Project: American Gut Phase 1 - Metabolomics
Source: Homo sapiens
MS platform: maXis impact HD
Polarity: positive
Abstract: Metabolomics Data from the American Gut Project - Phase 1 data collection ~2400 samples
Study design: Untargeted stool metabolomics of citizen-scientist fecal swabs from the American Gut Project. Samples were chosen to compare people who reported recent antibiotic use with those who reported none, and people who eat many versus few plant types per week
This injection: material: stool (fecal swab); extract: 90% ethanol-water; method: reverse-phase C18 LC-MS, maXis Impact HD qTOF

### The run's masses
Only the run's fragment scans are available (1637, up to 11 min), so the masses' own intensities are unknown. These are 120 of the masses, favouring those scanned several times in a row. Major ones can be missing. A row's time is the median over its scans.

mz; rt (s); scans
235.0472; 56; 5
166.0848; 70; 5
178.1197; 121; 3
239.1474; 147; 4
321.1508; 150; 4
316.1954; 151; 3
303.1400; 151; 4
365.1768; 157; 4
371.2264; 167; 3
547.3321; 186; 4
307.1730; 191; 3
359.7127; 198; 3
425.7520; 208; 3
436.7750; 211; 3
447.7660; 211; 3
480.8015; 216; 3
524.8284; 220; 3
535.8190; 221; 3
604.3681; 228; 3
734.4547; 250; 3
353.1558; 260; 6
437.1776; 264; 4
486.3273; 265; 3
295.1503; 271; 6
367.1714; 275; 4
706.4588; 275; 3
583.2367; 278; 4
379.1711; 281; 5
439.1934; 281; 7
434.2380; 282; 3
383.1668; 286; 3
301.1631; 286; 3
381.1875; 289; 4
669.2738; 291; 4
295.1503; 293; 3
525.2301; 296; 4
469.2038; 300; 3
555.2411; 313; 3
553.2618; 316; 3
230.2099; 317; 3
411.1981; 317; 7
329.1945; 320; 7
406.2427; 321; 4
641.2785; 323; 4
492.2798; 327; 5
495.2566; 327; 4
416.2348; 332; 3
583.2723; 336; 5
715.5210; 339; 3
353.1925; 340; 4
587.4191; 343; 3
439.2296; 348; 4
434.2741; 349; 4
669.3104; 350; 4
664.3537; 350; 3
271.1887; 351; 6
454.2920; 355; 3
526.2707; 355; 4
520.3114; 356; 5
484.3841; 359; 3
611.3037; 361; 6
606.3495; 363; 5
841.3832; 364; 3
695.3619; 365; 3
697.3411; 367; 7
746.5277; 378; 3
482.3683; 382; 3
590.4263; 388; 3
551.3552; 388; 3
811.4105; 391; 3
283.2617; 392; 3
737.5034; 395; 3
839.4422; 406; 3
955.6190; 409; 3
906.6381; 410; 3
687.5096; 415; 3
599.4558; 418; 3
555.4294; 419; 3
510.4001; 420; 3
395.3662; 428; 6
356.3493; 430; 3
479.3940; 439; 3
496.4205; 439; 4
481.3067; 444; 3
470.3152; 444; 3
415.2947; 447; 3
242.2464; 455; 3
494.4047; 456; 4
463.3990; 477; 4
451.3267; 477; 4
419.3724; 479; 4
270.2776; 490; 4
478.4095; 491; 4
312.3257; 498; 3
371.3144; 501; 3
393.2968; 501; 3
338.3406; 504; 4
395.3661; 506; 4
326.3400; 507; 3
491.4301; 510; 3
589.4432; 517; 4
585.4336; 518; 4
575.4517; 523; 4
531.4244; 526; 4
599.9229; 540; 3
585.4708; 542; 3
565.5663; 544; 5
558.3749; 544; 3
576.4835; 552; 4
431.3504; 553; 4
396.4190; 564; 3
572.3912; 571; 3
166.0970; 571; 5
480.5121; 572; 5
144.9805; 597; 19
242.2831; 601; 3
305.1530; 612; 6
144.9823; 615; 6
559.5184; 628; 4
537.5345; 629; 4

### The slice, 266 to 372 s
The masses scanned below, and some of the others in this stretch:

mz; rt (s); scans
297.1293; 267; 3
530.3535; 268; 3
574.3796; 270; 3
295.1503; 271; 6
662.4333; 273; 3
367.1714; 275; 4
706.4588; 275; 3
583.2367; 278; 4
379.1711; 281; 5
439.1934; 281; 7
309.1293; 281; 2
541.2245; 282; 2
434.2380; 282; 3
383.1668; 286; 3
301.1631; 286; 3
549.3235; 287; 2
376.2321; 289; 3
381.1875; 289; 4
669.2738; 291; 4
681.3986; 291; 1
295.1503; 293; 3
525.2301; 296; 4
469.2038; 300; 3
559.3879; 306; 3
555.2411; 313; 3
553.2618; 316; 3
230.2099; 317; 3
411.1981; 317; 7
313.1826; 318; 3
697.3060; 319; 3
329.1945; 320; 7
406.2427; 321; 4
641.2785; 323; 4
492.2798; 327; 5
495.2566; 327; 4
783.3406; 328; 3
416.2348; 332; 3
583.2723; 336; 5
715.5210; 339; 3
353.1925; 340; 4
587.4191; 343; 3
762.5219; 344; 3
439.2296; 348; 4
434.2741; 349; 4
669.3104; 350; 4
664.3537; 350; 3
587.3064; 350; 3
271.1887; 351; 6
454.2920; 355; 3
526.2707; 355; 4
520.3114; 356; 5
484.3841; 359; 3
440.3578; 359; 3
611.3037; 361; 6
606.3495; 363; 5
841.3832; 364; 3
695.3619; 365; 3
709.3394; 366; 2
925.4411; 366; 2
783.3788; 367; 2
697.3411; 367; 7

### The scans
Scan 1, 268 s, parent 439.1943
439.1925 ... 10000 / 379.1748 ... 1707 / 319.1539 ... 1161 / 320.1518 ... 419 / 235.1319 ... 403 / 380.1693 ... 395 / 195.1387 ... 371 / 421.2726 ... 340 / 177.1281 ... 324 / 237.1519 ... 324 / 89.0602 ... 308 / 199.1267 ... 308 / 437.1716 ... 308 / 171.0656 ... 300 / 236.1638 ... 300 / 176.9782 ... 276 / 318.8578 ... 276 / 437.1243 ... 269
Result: Best ion formula, uncertain: C20H32NaO9+. This scan alone may not settle the call.

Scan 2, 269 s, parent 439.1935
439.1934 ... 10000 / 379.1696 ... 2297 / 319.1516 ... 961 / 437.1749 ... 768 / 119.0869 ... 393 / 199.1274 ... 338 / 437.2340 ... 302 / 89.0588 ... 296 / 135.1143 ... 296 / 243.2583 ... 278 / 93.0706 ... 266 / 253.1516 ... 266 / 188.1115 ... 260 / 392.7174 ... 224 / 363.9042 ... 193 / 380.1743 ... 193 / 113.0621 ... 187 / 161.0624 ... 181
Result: The ion is C20H32NaO9+. This scan alone may not settle the call. Confidence 0.94.
Assigned peaks:
  439.1934: C20H32NaO9+ (precursor)
  379.1696: C18H28NaO7+ (C2H4O2 lost)
  93.0706: C7H9+
  89.0588: C4H9O2+

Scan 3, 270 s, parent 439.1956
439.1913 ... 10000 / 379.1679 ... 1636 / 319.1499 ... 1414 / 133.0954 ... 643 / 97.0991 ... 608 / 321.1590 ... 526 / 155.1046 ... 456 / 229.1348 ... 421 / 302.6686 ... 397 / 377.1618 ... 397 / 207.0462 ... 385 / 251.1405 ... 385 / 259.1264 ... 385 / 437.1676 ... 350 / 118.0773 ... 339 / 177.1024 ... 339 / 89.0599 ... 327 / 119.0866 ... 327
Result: The ion is C20H32NaO9+. This scan alone may not settle the call.

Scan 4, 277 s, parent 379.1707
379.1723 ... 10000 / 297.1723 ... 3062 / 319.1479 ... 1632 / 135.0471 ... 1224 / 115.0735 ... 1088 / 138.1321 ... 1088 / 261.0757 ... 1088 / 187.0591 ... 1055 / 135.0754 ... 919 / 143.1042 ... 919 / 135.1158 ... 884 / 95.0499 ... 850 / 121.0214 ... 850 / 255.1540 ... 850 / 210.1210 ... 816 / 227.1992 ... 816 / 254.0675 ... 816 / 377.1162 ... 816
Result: Best ion formula, uncertain: C18H28NaO7+. This scan alone may not settle the call.

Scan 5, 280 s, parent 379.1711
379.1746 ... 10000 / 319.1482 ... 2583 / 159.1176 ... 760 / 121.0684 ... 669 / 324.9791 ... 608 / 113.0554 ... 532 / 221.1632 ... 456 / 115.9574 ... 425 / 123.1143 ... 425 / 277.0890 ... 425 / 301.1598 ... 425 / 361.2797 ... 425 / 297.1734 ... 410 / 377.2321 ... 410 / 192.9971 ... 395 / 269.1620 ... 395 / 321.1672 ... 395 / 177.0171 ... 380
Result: Best ion formula, uncertain: C18H28NaO7+. This scan alone may not settle the call.

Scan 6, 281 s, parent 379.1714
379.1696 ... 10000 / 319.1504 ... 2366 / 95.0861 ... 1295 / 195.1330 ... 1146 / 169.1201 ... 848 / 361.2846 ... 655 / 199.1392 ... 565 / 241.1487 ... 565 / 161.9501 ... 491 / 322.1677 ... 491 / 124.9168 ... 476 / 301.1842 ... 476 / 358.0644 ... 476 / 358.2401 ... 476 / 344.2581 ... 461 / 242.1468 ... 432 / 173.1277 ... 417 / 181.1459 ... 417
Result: The ion is C18H28NaO7+. This scan alone may not settle the call.

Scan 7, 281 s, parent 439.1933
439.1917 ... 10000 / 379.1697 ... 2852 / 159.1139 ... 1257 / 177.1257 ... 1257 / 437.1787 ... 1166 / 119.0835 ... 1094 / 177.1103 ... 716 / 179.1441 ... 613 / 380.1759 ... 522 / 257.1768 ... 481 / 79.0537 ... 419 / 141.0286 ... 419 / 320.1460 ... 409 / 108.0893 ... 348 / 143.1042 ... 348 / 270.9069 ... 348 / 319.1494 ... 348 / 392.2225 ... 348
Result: Best ion formula, uncertain: C20H32NaO9+. This scan alone may not settle the call. Confidence 0.81.
Assigned peaks:
  439.1917: C20H32NaO9+ (precursor)
  379.1697: C18H28NaO7+ (C2H4O2 lost)
  319.1494: C16H24NaO5+
  177.1257: C10H18NaO+
  79.0537: C6H7+

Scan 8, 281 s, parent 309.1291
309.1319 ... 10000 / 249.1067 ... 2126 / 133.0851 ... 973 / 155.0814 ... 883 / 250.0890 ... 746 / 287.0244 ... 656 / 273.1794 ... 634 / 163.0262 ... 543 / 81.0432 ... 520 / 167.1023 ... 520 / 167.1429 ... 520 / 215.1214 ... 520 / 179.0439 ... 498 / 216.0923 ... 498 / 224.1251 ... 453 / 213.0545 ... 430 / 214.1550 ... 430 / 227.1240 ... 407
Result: Best ion formula, uncertain: C14H22NaO6+. This scan alone may not settle the call.

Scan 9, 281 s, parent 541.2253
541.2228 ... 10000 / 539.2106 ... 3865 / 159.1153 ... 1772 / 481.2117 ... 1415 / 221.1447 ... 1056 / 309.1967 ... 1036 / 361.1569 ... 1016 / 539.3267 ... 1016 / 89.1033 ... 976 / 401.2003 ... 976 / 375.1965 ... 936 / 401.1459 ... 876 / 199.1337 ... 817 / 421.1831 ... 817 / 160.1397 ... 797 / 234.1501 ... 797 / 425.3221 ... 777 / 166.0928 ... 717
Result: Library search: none. No formula scored well.

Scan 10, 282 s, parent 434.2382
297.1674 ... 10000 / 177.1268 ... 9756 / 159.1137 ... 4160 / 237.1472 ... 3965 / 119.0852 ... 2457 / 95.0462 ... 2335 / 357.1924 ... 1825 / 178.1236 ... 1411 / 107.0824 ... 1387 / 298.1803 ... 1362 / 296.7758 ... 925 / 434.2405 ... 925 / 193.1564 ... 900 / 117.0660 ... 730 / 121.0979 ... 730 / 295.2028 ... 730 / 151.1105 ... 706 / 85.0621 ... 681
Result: C20H36NO9+; most likely C20H32O9 as [M+NH4]+. No structure assigned. Confidence 0.90.
Assigned peaks:
  434.2405: C20H36NO9+ (precursor)
  298.1803: C19H24NO2+
  297.1674: C16H25O5+
  237.1472: C14H21O3+
  177.1268: C12H17O+
  151.1105: C10H15O+
  119.0852: C9H11+

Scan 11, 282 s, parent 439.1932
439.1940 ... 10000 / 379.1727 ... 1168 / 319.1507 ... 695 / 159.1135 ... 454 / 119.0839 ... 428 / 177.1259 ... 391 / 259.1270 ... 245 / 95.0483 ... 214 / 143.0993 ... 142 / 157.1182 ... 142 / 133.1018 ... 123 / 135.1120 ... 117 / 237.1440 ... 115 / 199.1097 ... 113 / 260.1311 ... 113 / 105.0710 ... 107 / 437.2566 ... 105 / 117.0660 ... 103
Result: Comes out with scan 10, and together they fit one molecule, C20H32O9, as [M+NH4]+ there and [M+Na]+ here. The ion is then C20H32NaO9+.
Assigned peaks:
  439.1940: C20H32NaO9+ (precursor)
  379.1727: C18H28NaO7+ (C2H4O2 lost)
  319.1507: C16H24NaO5+
  199.1097: C12H16NaO+
  133.1018: C10H13+
  95.0483: C6H7O+

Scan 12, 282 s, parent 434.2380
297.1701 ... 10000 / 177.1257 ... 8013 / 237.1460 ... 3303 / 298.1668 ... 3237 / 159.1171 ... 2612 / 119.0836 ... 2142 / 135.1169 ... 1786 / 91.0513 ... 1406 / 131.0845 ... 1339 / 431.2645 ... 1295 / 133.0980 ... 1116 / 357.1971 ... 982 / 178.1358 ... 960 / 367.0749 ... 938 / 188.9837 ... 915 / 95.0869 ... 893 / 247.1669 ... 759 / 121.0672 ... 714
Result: Best ion formula, uncertain: C20H36NO9+.

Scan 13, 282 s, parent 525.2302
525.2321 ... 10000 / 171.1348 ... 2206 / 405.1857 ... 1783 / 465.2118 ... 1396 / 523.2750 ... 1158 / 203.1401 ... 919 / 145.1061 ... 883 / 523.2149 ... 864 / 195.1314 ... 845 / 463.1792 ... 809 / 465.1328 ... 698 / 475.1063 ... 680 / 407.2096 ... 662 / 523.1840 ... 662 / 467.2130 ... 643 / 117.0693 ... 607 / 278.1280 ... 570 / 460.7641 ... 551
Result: Best ion formula, uncertain: C24H38NaO11+. This scan alone may not settle the call.

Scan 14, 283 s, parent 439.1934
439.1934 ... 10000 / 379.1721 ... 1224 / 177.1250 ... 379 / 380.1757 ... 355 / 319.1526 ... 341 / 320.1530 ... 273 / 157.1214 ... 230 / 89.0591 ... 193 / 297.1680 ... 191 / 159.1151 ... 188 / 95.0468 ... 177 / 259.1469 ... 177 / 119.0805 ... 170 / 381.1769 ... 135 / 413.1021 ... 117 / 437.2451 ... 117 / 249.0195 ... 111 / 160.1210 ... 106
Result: Appears at about the same time as scan 10, and the two masses fit one molecule, C20H32O9, as [M+NH4]+ there and [M+Na]+ here. That would make the ion C20H32NaO9+.
Assigned peaks:
  439.1934: C20H32NaO9+ (precursor)
  379.1721: C18H28NaO7+ (C2H4O2 lost)
  157.1214: C9H17O2+
  95.0468: C4H8NaO+
  89.0591: C4H9O2+

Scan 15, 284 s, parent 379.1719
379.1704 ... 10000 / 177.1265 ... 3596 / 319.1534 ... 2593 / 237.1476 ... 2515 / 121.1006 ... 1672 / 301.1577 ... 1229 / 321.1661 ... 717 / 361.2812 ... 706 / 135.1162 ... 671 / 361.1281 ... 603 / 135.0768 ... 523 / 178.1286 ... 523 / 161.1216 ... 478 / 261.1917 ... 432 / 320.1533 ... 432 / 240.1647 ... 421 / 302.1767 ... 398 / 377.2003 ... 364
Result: C18H28NaO7+; most likely C18H28O7 as [M+Na]+. No structure assigned. Confidence 0.92. Likely class: Carboxylic acids and derivatives. This scan alone may not settle the call.
Assigned peaks:
  379.1704: C18H28NaO7+ (precursor)
  321.1661: C16H26NaO5+ (C2H2O2 lost)
  319.1534: C18H23O5+
  237.1476: C14H21O3+
  177.1265: C12H17O+
  135.1162: C10H15+
  135.0768: C7H12NaO+
  121.1006: C9H13+

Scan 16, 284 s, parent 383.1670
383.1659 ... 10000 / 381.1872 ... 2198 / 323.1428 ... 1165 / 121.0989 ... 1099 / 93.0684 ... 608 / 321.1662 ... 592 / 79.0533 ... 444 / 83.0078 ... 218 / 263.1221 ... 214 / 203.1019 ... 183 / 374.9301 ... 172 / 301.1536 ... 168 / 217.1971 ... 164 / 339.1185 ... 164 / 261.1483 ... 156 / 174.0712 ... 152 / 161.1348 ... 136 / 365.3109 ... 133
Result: Best ion formula, uncertain: C17H28NaO8+. This scan alone may not settle the call.

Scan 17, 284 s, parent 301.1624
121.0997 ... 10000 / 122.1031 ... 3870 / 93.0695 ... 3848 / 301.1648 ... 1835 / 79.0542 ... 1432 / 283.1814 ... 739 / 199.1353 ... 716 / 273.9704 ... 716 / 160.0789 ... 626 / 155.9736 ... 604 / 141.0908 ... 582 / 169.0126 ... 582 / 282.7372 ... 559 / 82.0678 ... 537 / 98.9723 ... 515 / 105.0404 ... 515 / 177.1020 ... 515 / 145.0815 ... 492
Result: The ion is C15H25O6+. This scan alone may not settle the call.

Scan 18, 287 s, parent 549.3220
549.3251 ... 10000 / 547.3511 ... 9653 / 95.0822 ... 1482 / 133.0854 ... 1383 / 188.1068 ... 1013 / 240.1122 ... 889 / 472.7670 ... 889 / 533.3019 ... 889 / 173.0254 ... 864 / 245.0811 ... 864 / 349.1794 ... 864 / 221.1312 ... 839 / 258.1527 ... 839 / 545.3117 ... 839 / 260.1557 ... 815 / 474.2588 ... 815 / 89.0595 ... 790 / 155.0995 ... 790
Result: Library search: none. No formula scored well. By mass alone: 89.0595 C4H9O2+.

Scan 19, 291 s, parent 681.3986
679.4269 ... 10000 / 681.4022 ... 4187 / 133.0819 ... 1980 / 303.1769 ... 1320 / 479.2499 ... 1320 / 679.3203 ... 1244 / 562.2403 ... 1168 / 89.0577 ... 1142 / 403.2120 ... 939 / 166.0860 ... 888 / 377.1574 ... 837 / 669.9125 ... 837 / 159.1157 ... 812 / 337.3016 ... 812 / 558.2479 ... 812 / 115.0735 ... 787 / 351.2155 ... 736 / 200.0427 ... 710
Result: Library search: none. No formula scored well. By mass alone: 159.1157 C12H15+.

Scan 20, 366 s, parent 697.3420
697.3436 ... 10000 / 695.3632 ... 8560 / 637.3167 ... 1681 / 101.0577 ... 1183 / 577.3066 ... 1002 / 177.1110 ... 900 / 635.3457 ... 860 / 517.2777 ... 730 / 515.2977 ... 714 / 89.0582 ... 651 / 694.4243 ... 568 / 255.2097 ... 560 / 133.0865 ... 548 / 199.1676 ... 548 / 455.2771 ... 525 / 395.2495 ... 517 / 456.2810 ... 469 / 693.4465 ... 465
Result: Best ion formula, uncertain: C33H54NaO14+. This scan alone may not settle the call.

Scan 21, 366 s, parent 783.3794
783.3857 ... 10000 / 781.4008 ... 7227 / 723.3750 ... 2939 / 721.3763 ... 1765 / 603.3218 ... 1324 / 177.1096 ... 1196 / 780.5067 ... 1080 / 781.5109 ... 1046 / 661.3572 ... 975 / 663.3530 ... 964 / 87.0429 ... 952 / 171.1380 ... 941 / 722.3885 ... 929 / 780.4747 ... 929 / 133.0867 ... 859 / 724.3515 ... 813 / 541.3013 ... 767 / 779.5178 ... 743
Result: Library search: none. No formula scored well. By mass alone: 171.1380 C10H19O2+, 87.0429 C4H7O2+.

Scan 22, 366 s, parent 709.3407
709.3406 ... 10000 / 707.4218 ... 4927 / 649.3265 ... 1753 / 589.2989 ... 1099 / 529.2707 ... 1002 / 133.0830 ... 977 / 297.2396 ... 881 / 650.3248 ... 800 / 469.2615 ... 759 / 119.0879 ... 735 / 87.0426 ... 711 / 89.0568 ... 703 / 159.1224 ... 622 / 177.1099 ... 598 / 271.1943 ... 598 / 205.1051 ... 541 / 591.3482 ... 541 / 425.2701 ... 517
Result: Best ion formula, uncertain: C34H54NaO14+. This scan alone may not settle the call.

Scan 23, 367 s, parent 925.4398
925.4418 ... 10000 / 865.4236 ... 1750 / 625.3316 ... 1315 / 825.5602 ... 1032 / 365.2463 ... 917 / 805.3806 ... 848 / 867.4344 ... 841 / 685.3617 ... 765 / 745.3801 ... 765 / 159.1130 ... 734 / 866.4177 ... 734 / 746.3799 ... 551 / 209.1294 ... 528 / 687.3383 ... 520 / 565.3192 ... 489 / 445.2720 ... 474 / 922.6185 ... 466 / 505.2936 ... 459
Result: The ion is C44H70NaO19+. Confidence 0.90.
Assigned peaks:
  925.4418: C44H70NaO19+ (precursor)
  865.4236: C44H65O17+
  746.3799: C38H59NaO13+•
  625.3316: C34H50NaO9+

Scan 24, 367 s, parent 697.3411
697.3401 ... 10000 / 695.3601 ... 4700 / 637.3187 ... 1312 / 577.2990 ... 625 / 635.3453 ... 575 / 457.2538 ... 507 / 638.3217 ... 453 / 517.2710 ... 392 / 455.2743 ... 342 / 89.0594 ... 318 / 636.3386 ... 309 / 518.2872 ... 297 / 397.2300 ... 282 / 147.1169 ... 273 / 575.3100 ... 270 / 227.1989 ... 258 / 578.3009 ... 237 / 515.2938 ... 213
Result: Best ion formula, uncertain: C33H54NaO14+. This scan alone may not settle the call.

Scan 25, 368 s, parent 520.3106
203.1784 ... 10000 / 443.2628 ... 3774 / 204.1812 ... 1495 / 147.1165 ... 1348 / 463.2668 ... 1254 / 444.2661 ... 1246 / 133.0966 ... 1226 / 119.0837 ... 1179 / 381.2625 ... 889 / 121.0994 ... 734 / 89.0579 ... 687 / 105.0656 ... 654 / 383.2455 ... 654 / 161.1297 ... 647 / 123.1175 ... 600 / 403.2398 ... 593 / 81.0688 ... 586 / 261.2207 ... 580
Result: Best ion formula, uncertain: C25H46NO10+. Confidence 0.70.
Assigned peaks:
  443.2628: C23H39O8+ (C2H7NO2 lost)
  381.2625: C22H37O5+
  261.2207: C18H29O+
  203.1784: C15H23+
  147.1165: C11H15+
  123.1175: C9H15+
  81.0688: C6H9+

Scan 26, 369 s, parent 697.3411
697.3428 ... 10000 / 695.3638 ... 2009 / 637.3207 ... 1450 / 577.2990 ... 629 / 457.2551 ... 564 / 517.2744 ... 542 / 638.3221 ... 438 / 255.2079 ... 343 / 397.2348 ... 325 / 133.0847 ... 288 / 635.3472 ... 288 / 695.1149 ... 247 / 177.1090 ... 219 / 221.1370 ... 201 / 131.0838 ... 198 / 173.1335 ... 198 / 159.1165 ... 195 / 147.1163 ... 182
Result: Best ion formula, uncertain: C33H54NaO14+. This scan alone may not settle the call. Confidence 0.70.
Assigned peaks:
  697.3428: C33H54NaO14+ (precursor)
  517.2744: C27H42NaO8+
  457.2551: C25H38NaO6+
  397.2348: C23H34NaO4+
  221.1370: C10H21O5+
  159.1165: C12H15+
  147.1163: C11H15+

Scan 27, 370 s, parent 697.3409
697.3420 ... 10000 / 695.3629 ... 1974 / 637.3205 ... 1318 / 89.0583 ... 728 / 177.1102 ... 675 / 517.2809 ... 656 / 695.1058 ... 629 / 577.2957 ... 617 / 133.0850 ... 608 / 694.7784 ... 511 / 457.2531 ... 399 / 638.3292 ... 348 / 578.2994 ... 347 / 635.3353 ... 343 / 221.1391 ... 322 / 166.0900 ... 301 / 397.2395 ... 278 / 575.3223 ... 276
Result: Best ion formula, uncertain: C33H54NaO14+. This scan alone may not settle the call.

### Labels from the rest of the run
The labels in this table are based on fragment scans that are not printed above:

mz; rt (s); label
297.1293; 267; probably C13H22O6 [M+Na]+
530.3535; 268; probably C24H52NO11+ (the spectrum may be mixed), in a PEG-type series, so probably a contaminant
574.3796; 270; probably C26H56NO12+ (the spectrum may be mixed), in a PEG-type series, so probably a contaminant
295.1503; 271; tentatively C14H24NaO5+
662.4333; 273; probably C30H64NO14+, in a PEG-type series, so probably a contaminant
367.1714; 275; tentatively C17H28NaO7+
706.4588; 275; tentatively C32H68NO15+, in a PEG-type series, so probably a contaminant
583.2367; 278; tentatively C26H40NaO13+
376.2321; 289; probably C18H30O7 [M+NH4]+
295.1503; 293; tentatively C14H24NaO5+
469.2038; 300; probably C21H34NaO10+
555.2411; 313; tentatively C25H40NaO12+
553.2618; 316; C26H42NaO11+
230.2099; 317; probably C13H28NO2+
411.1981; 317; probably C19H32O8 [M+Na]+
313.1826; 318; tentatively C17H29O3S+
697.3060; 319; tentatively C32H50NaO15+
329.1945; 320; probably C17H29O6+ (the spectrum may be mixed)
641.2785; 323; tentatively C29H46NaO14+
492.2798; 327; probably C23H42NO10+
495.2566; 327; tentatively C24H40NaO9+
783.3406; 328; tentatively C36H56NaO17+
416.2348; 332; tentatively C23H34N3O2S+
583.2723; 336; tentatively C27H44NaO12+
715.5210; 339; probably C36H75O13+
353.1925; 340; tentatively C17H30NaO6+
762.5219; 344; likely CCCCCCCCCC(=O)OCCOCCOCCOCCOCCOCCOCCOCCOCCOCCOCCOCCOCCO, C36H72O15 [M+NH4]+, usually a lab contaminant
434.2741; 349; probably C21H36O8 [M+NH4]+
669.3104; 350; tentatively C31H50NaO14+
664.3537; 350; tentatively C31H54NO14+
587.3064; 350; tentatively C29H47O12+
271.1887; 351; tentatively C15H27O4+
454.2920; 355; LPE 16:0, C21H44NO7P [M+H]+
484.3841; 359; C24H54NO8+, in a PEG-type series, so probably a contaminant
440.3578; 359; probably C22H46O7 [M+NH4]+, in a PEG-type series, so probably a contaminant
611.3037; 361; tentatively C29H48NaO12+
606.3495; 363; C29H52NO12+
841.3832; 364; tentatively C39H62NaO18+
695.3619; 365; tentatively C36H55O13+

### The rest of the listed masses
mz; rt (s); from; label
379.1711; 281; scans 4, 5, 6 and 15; probably C18H28O7 [M+Na]+
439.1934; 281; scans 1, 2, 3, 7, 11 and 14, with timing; probably [M+Na]+ of the molecule that gives 434.2380 (C20H32O9)
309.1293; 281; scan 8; tentatively C14H22NaO6+
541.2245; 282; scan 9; unknown
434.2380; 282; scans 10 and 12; probably C20H32O9 [M+NH4]+
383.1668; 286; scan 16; tentatively C17H28NaO8+
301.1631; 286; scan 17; probably C15H25O6+
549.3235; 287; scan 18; unknown
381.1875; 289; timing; probably [M+Na]+ of the molecule that gives 376.2321 (C18H30O7)
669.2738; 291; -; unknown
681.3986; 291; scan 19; unknown
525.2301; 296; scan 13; tentatively C24H38NaO11+
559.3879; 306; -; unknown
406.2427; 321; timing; probably [M+NH4]+ of the molecule that gives 411.1981 (C19H32O8)
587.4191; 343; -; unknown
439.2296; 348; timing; probably [M+Na]+ of the molecule that gives 434.2741 (C21H36O8)
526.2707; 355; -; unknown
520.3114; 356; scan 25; tentatively C25H46NO10+
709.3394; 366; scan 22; tentatively C34H54NaO14+
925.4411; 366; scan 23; C44H70NaO19+
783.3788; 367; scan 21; unknown
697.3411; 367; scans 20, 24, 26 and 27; tentatively C33H54NaO14+

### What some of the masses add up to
- At 282 s, 2 masses probably come from one molecule, C20H32O9: 434.2380 [M+NH4]+ and 439.1934 [M+Na]+.
- At 289 s, 2 masses probably come from one molecule, C18H30O7: 376.2321 [M+NH4]+ and 381.1875 [M+Na]+.
- At 317 s, 2 masses probably come from one molecule, C19H32O8: 411.1981 [M+Na]+ and 406.2427 [M+NH4]+.
- At 349 s, 2 masses probably come from one molecule, C21H36O8: 434.2741 [M+NH4]+ and 439.2296 [M+Na]+.